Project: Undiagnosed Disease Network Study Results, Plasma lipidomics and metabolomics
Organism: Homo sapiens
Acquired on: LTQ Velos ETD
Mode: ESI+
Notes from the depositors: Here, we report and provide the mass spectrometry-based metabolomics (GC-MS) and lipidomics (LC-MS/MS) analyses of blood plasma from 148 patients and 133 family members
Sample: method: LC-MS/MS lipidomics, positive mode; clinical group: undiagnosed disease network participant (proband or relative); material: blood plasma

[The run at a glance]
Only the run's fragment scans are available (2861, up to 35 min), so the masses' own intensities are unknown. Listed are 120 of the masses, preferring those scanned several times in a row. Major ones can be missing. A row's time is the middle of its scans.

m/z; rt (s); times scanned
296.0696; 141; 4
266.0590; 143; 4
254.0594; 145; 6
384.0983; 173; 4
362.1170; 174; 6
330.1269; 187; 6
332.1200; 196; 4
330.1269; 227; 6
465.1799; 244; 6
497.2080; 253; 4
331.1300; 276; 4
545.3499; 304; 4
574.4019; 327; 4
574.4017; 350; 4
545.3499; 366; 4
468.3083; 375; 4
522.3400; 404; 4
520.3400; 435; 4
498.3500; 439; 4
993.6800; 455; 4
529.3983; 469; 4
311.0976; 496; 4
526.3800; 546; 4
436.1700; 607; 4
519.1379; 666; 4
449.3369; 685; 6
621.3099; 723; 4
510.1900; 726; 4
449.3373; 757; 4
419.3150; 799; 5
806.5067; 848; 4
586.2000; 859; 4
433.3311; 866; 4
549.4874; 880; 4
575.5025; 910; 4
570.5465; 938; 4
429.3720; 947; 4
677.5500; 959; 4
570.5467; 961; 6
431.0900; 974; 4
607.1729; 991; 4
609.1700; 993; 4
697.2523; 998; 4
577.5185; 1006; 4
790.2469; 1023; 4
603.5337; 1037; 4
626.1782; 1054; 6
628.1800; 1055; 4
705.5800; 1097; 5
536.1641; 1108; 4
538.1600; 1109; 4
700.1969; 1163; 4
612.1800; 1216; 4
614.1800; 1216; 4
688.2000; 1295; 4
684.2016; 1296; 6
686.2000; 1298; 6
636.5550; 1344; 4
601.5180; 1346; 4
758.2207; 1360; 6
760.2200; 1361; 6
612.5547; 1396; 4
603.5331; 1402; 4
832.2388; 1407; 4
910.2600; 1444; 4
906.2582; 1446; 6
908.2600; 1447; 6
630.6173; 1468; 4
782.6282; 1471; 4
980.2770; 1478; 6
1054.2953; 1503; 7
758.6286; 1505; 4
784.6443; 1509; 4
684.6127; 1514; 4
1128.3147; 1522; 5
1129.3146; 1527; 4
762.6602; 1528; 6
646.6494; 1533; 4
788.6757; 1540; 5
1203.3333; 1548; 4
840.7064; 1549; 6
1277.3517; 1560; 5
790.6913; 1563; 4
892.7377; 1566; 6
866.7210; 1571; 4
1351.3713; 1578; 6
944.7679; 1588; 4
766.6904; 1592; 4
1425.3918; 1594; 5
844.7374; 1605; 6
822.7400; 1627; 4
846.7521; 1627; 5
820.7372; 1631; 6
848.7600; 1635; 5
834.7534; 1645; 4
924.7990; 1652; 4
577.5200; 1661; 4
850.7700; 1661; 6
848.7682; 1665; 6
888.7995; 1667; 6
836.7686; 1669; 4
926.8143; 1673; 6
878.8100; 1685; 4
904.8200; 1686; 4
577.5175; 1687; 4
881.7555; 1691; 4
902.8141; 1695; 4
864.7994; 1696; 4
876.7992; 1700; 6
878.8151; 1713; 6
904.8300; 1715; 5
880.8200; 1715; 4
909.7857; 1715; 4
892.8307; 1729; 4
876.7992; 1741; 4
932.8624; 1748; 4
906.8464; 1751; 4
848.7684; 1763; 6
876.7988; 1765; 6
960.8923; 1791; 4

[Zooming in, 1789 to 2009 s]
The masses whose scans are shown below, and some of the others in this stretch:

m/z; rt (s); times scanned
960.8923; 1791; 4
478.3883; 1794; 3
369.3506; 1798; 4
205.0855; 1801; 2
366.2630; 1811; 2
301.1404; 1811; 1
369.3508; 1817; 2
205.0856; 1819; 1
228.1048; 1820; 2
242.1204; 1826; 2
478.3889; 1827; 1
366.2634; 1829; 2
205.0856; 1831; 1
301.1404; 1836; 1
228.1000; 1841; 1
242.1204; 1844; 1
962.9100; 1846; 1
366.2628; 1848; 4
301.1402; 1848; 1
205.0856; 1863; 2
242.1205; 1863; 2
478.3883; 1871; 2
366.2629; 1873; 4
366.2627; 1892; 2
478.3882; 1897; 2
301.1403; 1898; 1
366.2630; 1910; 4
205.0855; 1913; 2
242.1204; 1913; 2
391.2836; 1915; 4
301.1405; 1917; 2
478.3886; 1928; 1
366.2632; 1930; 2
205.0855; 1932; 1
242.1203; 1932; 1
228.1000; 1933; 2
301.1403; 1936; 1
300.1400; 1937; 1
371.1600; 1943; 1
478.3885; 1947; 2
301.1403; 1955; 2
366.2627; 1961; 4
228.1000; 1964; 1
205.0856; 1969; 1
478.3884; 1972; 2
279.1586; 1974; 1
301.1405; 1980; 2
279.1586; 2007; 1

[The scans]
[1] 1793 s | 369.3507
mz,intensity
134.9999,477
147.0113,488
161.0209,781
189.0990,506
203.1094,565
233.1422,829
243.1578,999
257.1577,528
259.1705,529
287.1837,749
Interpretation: Composition C27H45+; not identified further. This scan alone may not settle the call. Some main peaks are unassigned, so the spectrum may be mixed.

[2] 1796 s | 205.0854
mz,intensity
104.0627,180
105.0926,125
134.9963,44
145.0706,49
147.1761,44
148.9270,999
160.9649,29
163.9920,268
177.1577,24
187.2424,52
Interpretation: Composition C12H13O3+; not identified further. This scan alone may not settle the call. Some main peaks are unassigned, so the spectrum may be mixed.

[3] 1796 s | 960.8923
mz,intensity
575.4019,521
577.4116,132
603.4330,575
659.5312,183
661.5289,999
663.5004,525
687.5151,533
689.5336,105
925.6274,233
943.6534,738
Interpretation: Ion formula probably C61H118NO6+. Some main peaks are unassigned, so the spectrum may be mixed.

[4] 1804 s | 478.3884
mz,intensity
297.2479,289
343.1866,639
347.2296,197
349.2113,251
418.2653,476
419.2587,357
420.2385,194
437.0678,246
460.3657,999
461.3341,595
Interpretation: Ion formula probably C29H52NO4+. This scan alone may not settle the call. Some main peaks are unassigned, so the spectrum may be mixed.

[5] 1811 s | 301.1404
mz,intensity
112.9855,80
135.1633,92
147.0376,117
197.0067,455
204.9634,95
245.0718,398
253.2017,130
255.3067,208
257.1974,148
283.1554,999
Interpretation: Ion formula probably C16H22NaO4+. This scan alone may not settle the call. Some main peaks are unassigned, so the spectrum may be mixed.

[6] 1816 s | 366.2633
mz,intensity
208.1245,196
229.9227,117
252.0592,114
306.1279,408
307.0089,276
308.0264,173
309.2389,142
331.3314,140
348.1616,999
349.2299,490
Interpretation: Ion formula probably C21H36NO4+. This scan alone may not settle the call. Some main peaks are unassigned, so the spectrum may be mixed.

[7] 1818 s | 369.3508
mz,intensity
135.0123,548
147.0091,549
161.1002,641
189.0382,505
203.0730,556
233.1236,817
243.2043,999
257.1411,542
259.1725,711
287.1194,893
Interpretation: Ion formula probably C27H45+. This scan alone may not settle the call. Some main peaks are unassigned, so the spectrum may be mixed.

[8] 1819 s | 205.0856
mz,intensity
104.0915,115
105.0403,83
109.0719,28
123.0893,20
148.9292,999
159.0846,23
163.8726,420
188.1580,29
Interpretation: Ion formula probably C12H13O3+. This scan alone may not settle the call. Some main peaks are unassigned, so the spectrum may be mixed.

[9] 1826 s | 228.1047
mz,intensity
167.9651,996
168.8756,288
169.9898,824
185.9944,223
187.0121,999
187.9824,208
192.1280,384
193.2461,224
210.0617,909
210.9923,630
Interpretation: Mass differences fit HCl to 192.1280.

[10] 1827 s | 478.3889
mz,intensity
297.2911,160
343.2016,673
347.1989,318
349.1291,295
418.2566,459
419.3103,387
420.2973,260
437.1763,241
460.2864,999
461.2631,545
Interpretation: Ion formula probably C29H52NO4+. This scan alone may not settle the call. Some main peaks are unassigned, so the spectrum may be mixed.

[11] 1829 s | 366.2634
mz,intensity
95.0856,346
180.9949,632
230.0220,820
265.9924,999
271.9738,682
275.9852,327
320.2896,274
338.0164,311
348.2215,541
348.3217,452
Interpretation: Ion formula probably C21H36NO4+. This scan alone may not settle the call.

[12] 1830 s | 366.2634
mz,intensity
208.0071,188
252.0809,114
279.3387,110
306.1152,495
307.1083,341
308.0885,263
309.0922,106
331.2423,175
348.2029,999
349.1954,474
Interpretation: Ion formula probably C21H36NO4+. Some main peaks are unassigned, so the spectrum may be mixed.

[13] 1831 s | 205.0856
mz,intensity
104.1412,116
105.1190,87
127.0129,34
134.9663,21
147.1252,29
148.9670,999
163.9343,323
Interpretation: Ion formula probably C12H13O3+. Some main peaks are unassigned, so the spectrum may be mixed.

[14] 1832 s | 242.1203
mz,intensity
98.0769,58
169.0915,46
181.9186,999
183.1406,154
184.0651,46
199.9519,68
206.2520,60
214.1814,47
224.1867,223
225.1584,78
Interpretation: Ion formula probably C12H20NO2S+. This scan alone may not settle the call. Some main peaks are unassigned, so the spectrum may be mixed.

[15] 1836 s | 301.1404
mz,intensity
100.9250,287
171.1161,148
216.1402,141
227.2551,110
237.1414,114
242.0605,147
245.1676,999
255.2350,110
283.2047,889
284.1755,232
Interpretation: Ion formula probably C16H22NaO4+. This scan alone may not settle the call.

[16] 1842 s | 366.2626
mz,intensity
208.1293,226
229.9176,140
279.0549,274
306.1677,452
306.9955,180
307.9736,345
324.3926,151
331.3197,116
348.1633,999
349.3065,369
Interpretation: Ion formula probably C21H36NO4+. Some main peaks are unassigned, so the spectrum may be mixed.

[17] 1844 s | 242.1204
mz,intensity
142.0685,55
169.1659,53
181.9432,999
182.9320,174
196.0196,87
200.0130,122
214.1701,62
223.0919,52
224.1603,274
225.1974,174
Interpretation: Ion formula probably C12H20NO2S+. This scan alone may not settle the call. Some main peaks are unassigned, so the spectrum may be mixed.

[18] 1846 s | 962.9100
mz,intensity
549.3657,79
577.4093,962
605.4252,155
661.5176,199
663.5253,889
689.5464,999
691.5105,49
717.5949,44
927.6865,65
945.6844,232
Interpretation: Ion formula probably C61H120NO6+. Some main peaks are unassigned, so the spectrum may be mixed.

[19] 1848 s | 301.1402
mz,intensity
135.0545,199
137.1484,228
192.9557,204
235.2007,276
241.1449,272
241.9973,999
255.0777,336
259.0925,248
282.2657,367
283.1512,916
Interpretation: Ion formula probably C16H22NaO4+. This scan alone may not settle the call.

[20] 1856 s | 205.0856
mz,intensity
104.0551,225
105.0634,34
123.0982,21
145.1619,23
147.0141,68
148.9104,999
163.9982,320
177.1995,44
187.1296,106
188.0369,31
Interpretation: Ion formula probably C12H13O3+. This scan alone may not settle the call. Some main peaks are unassigned, so the spectrum may be mixed.

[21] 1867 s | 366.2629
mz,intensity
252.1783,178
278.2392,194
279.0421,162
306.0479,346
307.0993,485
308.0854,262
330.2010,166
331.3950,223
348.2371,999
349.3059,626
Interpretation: Ion formula probably C21H36NO4+. Some main peaks are unassigned, so the spectrum may be mixed.

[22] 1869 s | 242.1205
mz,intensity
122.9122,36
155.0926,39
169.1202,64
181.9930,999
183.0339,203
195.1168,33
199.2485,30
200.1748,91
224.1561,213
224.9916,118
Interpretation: Ion formula probably C12H20NO2S+. This scan alone may not settle the call. Some main peaks are unassigned, so the spectrum may be mixed.

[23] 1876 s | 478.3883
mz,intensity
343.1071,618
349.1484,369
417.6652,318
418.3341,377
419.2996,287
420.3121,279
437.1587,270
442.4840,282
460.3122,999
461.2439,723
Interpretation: Ion formula probably C29H52NO4+. This scan alone may not settle the call. Some main peaks are unassigned, so the spectrum may be mixed.

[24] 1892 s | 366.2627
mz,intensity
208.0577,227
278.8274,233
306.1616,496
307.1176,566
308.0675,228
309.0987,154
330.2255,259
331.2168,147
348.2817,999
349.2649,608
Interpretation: Ion formula probably C21H36NO4+. This scan alone may not settle the call. Some main peaks are unassigned, so the spectrum may be mixed.

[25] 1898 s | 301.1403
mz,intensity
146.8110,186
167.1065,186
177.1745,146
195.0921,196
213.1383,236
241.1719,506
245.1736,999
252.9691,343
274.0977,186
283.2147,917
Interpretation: Ion formula probably C16H22NaO4+. This scan alone may not settle the call. Some main peaks are unassigned, so the spectrum may be mixed.

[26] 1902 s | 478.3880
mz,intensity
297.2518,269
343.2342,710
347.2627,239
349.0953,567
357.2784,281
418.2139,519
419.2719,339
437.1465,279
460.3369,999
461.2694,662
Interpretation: Ion formula probably C29H52NO4+. This scan alone may not settle the call. Some main peaks are unassigned, so the spectrum may be mixed.

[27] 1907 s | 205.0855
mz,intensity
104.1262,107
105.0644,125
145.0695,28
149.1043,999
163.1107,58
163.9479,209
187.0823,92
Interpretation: Ion formula probably C12H13O3+. This scan alone may not settle the call. Some main peaks are unassigned, so the spectrum may be mixed.

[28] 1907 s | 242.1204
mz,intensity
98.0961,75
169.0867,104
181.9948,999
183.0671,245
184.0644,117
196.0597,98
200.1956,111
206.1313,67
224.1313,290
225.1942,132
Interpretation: Ion formula probably C12H20NO2S+. This scan alone may not settle the call. Some main peaks are unassigned, so the spectrum may be mixed.

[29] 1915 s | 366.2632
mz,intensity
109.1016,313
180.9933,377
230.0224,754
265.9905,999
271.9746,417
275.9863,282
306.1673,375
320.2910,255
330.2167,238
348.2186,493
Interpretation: Ion formula probably C21H36NO4+. This scan alone may not settle the call.

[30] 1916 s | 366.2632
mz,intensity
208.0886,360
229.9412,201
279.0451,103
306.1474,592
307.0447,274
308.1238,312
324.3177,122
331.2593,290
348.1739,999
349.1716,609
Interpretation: Ion formula probably C21H36NO4+. Some main peaks are unassigned, so the spectrum may be mixed.

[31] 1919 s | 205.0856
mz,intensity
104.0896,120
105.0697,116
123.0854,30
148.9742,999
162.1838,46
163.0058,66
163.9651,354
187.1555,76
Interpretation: Ion formula probably C12H13O3+. This scan alone may not settle the call. Some main peaks are unassigned, so the spectrum may be mixed.

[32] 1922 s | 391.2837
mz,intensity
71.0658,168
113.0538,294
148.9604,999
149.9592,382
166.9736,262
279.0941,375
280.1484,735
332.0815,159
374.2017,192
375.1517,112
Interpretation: Ion formula probably C24H39O4+. This scan alone may not settle the call. Some main peaks are unassigned, so the spectrum may be mixed.

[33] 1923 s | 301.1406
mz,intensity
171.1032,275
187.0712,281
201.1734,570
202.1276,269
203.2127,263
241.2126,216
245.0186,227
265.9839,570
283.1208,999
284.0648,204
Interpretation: Ion formula probably C16H22NaO4+. This scan alone may not settle the call.

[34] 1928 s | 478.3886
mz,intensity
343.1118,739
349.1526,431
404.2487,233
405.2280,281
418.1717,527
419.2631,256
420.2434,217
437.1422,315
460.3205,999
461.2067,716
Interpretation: Ion formula probably C29H52NO4+. This scan alone may not settle the call. Some main peaks are unassigned, so the spectrum may be mixed.

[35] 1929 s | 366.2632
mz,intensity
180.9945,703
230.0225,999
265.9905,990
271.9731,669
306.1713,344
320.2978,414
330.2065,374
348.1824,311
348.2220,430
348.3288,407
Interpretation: Ion formula probably C21H36NO4+. This scan alone may not settle the call.

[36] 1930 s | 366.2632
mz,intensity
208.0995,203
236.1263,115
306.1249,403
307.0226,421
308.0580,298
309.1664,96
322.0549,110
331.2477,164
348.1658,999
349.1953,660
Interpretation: Ion formula probably C21H36NO4+. Some main peaks are unassigned, so the spectrum may be mixed.

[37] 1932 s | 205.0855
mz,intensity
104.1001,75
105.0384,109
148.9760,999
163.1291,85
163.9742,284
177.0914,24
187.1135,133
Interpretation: Composition C12H13O3+; not identified further. This scan alone may not settle the call. Some main peaks are unassigned, so the spectrum may be mixed.

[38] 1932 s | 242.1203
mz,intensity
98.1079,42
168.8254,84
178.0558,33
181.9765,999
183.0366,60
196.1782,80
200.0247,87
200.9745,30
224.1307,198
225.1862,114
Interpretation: Ion formula probably C12H20NO2S+. This scan alone may not settle the call. Some main peaks are unassigned, so the spectrum may be mixed.

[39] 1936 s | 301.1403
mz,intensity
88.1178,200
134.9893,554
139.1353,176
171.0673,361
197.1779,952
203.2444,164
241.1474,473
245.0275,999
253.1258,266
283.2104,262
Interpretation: Ion formula probably C16H22NaO4+. This scan alone may not settle the call. Some main peaks are unassigned, so the spectrum may be mixed.

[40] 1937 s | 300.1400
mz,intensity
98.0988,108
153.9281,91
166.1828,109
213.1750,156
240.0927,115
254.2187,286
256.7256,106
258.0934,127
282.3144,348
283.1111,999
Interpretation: Mass differences fit C3H6 to 258.0934.

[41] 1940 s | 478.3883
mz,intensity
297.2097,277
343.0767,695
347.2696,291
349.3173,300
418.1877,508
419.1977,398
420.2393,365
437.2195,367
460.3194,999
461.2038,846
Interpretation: Ion formula probably C29H52NO4+. Some main peaks are unassigned, so the spectrum may be mixed.

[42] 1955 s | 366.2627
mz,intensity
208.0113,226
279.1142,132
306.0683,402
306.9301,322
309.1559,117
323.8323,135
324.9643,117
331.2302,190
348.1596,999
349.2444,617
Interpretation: Ion formula probably C21H36NO4+. Some main peaks are unassigned, so the spectrum may be mixed.

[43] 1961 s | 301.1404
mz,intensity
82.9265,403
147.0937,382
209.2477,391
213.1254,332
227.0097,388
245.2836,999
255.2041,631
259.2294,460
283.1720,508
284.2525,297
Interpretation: Ion formula probably C16H22NaO4+. This scan alone may not settle the call. Some main peaks are unassigned, so the spectrum may be mixed.

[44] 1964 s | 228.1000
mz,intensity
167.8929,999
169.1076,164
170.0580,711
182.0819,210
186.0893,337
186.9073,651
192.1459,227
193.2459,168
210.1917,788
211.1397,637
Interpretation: Mass differences fit C2H2O to 186.0893.

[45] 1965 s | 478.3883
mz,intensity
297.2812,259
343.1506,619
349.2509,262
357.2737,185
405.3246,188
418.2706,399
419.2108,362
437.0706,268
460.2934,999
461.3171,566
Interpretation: Ion formula probably C29H52NO4+. This scan alone may not settle the call. Some main peaks are unassigned, so the spectrum may be mixed.

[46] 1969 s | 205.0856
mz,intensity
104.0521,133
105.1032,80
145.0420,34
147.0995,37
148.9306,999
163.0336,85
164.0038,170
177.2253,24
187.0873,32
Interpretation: Composition C12H13O3+; not identified further. This scan alone may not settle the call. Some main peaks are unassigned, so the spectrum may be mixed.

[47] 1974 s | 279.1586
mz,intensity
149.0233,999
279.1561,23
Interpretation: C16H23O4+; most likely C16H22O4 as [M+H]+. No structure assigned. Estimated probability 0.95. Class: Benzene and substituted derivatives.
Peaks:
- 149.0233: C8H5O3+
- 279.1561: precursor
Candidates for C16H22O4 [M+H]+, with the chance of each:
- Dibutyl phthalate, CCCCOC(=O)c1ccccc1C(=O)OCCCC: 0.29
- Octyl hydrogen phthalate, CCCCCCCCOC(=O)c1ccccc1C(=O)O: 0.07
- Diisobutyl phthalate, CC(C)COC(=O)c1ccccc1C(=O)OCC(C)C: 0.07
- none of these: 0.57

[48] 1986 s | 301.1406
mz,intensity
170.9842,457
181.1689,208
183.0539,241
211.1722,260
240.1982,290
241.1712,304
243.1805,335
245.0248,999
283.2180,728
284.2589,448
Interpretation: Ion formula probably C16H22NaO4+. This scan alone may not settle the call. Some main peaks are unassigned, so the spectrum may be mixed.

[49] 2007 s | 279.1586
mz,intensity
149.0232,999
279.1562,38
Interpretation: C16H23O4+; most likely C16H22O4 as [M+H]+. No structure assigned. Estimated probability 0.94. Class: Benzene and substituted derivatives.
Peaks:
- 149.0232: C8H5O3+
- 279.1562: precursor
Candidates for C16H22O4 [M+H]+, with the chance of each:
- Dibutyl phthalate, CCCCOC(=O)c1ccccc1C(=O)OCCCC: 0.29
- Octyl hydrogen phthalate, CCCCCCCCOC(=O)c1ccccc1C(=O)O: 0.06
- Diisobutyl phthalate, CC(C)COC(=O)c1ccccc1C(=O)OCC(C)C: 0.06
- none of these: 0.59

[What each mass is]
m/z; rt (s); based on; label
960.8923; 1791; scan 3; tentatively C61H118NO6+ (the spectrum may be mixed)
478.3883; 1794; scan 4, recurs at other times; tentatively C29H52NO4+ (the spectrum may be mixed) (perhaps background, or a peak's tail)
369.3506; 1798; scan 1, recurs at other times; probably C27H45+ (the spectrum may be mixed) (perhaps background, or a peak's tail)
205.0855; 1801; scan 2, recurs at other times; probably C12H13O3+ (the spectrum may be mixed) (perhaps background, or a peak's tail)
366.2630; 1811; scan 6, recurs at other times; tentatively C21H36NO4+ (the spectrum may be mixed) (perhaps background, or a peak's tail)
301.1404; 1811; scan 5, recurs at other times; tentatively C16H22NaO4+ (the spectrum may be mixed) (perhaps background, or a peak's tail)
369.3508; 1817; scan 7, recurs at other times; tentatively C27H45+ (the spectrum may be mixed) (perhaps background, or a peak's tail)
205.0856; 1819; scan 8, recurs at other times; tentatively C12H13O3+ (the spectrum may be mixed) (perhaps background, or a peak's tail)
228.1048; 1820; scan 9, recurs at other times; unknown (perhaps background, or a peak's tail)
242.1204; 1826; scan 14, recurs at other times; tentatively C12H20NO2S+ (the spectrum may be mixed) (perhaps background, or a peak's tail)
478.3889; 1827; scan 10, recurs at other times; tentatively C29H52NO4+ (the spectrum may be mixed) (perhaps background, or a peak's tail)
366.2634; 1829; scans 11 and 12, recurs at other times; tentatively C21H36NO4+ (perhaps background, or a peak's tail)
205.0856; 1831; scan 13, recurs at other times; tentatively C12H13O3+ (the spectrum may be mixed) (perhaps background, or a peak's tail)
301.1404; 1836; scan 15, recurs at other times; tentatively C16H22NaO4+ (perhaps background, or a peak's tail)
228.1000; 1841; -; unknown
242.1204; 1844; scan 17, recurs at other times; tentatively C12H20NO2S+ (the spectrum may be mixed) (perhaps background, or a peak's tail)
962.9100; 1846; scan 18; tentatively C61H120NO6+ (the spectrum may be mixed)
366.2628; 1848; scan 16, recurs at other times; tentatively C21H36NO4+ (the spectrum may be mixed) (perhaps background, or a peak's tail)
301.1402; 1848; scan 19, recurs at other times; tentatively C16H22NaO4+ (perhaps background, or a peak's tail)
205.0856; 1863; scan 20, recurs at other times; tentatively C12H13O3+ (the spectrum may be mixed) (perhaps background, or a peak's tail)
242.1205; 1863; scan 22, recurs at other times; tentatively C12H20NO2S+ (the spectrum may be mixed) (perhaps background, or a peak's tail)
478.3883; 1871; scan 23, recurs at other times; tentatively C29H52NO4+ (the spectrum may be mixed) (perhaps background, or a peak's tail)
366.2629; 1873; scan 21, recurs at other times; tentatively C21H36NO4+ (the spectrum may be mixed) (perhaps background, or a peak's tail)
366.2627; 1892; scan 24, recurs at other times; tentatively C21H36NO4+ (the spectrum may be mixed) (perhaps background, or a peak's tail)
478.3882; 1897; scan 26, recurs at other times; tentatively C29H52NO4+ (the spectrum may be mixed) (perhaps background, or a peak's tail)
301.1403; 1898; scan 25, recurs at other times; tentatively C16H22NaO4+ (the spectrum may be mixed) (perhaps background, or a peak's tail)
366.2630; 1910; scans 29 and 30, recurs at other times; tentatively C21H36NO4+ (perhaps background, or a peak's tail)
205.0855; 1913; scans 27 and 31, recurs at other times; tentatively C12H13O3+ (the spectrum may be mixed) (perhaps background, or a peak's tail)
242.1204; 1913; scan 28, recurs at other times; tentatively C12H20NO2S+ (the spectrum may be mixed) (perhaps background, or a peak's tail)
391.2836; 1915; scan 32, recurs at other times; tentatively C24H39O4+ (the spectrum may be mixed) (perhaps background, or a peak's tail)
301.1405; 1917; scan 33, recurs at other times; tentatively C16H22NaO4+ (perhaps background, or a peak's tail)
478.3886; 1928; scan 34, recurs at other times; tentatively C29H52NO4+ (the spectrum may be mixed) (perhaps background, or a peak's tail)
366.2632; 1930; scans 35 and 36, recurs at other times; tentatively C21H36NO4+ (perhaps background, or a peak's tail)
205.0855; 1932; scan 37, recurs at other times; probably C12H13O3+ (the spectrum may be mixed) (perhaps background, or a peak's tail)
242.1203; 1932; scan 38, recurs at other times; tentatively C12H20NO2S+ (the spectrum may be mixed) (perhaps background, or a peak's tail)
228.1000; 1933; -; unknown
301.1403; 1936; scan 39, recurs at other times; tentatively C16H22NaO4+ (the spectrum may be mixed) (perhaps background, or a peak's tail)
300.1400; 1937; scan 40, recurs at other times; unknown (perhaps background, or a peak's tail)
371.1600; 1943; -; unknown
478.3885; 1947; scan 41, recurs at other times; tentatively C29H52NO4+ (the spectrum may be mixed) (perhaps background, or a peak's tail)
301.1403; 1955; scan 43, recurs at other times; tentatively C16H22NaO4+ (the spectrum may be mixed) (perhaps background, or a peak's tail)
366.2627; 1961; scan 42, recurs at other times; tentatively C21H36NO4+ (the spectrum may be mixed) (perhaps background, or a peak's tail)
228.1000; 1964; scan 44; unknown
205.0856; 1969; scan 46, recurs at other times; probably C12H13O3+ (the spectrum may be mixed) (perhaps background, or a peak's tail)
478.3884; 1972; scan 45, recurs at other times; tentatively C29H52NO4+ (the spectrum may be mixed) (perhaps background, or a peak's tail)
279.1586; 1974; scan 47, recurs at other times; probably C16H22O4 [M+H]+ (perhaps background, or a peak's tail)
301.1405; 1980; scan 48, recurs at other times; tentatively C16H22NaO4+ (the spectrum may be mixed) (perhaps background, or a peak's tail)
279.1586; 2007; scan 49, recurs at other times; probably C16H22O4 [M+H]+ (perhaps background, or a peak's tail)